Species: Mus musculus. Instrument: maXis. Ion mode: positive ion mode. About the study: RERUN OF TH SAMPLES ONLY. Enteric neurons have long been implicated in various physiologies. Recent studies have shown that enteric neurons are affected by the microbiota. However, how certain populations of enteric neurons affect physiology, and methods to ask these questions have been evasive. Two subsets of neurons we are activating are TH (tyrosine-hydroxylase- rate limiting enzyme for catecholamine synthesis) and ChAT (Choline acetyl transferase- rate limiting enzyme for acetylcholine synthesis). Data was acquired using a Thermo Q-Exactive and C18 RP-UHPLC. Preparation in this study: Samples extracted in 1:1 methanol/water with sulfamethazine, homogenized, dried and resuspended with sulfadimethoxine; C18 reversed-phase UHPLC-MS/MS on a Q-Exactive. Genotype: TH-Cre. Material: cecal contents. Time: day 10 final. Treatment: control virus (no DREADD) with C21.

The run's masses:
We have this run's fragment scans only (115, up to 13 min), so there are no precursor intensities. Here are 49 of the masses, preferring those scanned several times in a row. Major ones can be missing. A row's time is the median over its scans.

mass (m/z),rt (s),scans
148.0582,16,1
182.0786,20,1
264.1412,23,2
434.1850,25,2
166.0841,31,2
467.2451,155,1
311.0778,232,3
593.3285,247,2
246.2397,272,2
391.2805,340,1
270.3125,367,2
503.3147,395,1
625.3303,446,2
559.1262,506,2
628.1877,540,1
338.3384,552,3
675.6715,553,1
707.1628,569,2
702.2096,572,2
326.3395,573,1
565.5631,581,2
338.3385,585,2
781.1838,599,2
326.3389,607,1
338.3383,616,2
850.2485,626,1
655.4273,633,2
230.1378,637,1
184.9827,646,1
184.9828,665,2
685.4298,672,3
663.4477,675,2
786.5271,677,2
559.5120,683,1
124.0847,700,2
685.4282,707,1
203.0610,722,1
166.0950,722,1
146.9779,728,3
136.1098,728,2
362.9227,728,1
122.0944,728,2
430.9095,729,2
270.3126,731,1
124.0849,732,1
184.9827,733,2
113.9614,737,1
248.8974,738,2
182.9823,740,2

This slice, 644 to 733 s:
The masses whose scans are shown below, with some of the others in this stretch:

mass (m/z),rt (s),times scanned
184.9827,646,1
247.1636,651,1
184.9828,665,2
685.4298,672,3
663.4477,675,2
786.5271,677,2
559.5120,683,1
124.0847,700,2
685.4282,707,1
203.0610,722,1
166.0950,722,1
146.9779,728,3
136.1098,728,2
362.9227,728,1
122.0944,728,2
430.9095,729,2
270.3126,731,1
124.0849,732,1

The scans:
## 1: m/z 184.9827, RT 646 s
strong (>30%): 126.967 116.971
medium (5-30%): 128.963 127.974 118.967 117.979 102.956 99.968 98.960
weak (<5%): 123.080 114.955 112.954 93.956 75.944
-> Reads as inorganic or metal-containing ion.

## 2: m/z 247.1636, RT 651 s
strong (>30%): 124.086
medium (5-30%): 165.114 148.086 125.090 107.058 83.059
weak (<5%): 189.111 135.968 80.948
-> Ion formula probably C12H19N6+.
Peak assignments: 165.114 = C8H13N4+ | 148.086 = C8H10N3+ | 124.086 = C6H10N3+ | 107.058 = C6H7N2+ | 83.059 = C4H7N2+

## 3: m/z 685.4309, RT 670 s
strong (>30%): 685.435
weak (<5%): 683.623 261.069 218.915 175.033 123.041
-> Ion formula probably C42H63NaO4P+. This ion alone may not settle the call.

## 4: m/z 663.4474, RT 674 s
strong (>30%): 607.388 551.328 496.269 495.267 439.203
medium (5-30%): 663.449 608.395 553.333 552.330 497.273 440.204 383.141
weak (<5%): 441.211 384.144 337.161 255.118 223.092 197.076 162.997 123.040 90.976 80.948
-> Tentatively Tris(2,4-di-tert-butylphenyl)phosphate, CC(C)(C)c1ccc(OP(=O)(Oc2ccc(C(C)(C)C)cc2C(C)(C)C)Oc2ccc(C(C)(C)C)cc2C(C)(C)C)c(C(C)(C)C)c1 (C42H63O4P, [M+H]+). A better scan would help confirm this.
Ranked candidates for C42H63O4P [M+H]+: 0.65 Tris(2,4-di-tert-butylphenyl)phosphate, CC(C)(C)c1ccc(OP(=O)(Oc2ccc(C(C)(C)C)cc2C(C)(C)C)Oc2ccc(C(C)(C)C)cc2C(C)(C)C)c(C(C)(C)C)c1 | 0.03 tris(3,5-ditert-butylphenyl) phosphate, CC(C)(C)c1cc(OP(=O)(Oc2cc(C(C)(C)C)cc(C(C)(C)C)c2)Oc2cc(C(C)(C)C)cc(C(C)(C)C)c2)cc(C(C)(C)C)c1 | 0.32 none of these
Peak assignments: 663.449 = precursor | 607.388 = C38H56O4P+ | 551.328 = C34H48O4P+ | 495.267 = C30H40O4P+ | 439.203 = C26H32O4P+ | 383.141 = C22H24O4P+

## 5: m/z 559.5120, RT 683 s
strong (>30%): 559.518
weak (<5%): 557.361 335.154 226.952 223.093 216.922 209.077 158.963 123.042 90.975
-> Composition C34H68N2NaO2+; not identified further. This ion alone may not settle the call.

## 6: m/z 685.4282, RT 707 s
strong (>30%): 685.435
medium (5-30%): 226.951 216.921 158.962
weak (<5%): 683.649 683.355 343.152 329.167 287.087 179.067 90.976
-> Reads as siloxane background ion. A better scan would help confirm this.

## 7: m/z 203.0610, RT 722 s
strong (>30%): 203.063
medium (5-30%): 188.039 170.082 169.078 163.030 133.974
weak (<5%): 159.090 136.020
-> Composition C11H11N2S+; not identified further.
Ranked candidates for C11H10N2S [M+H]+: 0.13 1,6-dimethyl-[1,3]thiazolo[3,2-a]benzimidazole, Cc1ccc2c(c1)nc1scc(C)n12 | 0.05 Cc1ccc2nc3scc(C)n3c2c1 (in silico) | 0.82 none of these
Peak assignments: 203.063 = precursor | 163.030 = C8H7N2S+ | 159.090 = C10H11N2+ | 136.020 = C7H6NS+

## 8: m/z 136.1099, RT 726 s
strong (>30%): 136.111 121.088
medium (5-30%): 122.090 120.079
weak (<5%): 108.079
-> Composition C9H14N+; not identified further.
Peak assignments: 136.111 = precursor | 120.079 = C8H10N+ | 108.079 = C7H10N+

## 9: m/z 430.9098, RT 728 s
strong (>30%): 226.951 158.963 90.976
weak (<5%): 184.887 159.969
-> Reads as salt cluster ion.

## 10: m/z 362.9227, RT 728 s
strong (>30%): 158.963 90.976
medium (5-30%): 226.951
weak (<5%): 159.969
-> Reads as salt cluster ion.

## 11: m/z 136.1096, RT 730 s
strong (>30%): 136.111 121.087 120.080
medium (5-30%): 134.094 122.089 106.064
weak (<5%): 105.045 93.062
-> Composition C9H14N+; not identified further.
Peak assignments: 136.111 = precursor | 120.080 = C8H10N+ | 106.064 = C7H8N+

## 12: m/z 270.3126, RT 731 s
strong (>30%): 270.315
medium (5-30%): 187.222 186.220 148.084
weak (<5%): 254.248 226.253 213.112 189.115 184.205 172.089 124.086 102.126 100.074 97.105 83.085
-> Composition C18H40N+; not identified further.
Peak assignments: 270.315 = precursor | 226.253 = C15H32N+ | 186.220 = C12H28N+ | 184.205 = C12H26N+ | 102.126 = C6H16N+ | 83.085 = C6H11+

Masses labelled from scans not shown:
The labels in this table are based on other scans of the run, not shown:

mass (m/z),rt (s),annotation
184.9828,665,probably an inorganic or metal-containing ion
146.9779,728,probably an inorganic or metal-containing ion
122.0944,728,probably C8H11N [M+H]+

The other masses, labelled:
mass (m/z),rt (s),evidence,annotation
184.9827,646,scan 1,probably an inorganic or metal-containing ion
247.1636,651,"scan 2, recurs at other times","tentatively C12H19N6+ (perhaps background, or a peak's tail)"
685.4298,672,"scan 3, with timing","probably [M+Na]+ of the molecule that gives 663.4477 (tentatively Tris(2,4-di-tert-butylphenyl)phosphate), usually a lab contaminant"
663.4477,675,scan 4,"tentatively Tris(2,4-di-tert-butylphenyl)phosphate, C42H63O4P [M+H]+, usually a lab contaminant"
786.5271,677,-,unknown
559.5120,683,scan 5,probably C34H68N2NaO2+
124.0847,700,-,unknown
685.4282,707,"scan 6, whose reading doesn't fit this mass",unknown
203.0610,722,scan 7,C11H11N2S+
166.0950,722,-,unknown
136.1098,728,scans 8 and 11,C9H14N+
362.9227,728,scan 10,probably a salt cluster ion
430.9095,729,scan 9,probably a salt cluster ion
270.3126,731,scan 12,C18H40N+
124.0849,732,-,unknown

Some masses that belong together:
- At 675 s, 2 masses probably come from one molecule, tentatively Tris(2,4-di-tert-butylphenyl)phosphate (C42H63O4P), usually a lab contaminant: 663.4477 [M+H]+ and 685.4298 [M+Na]+.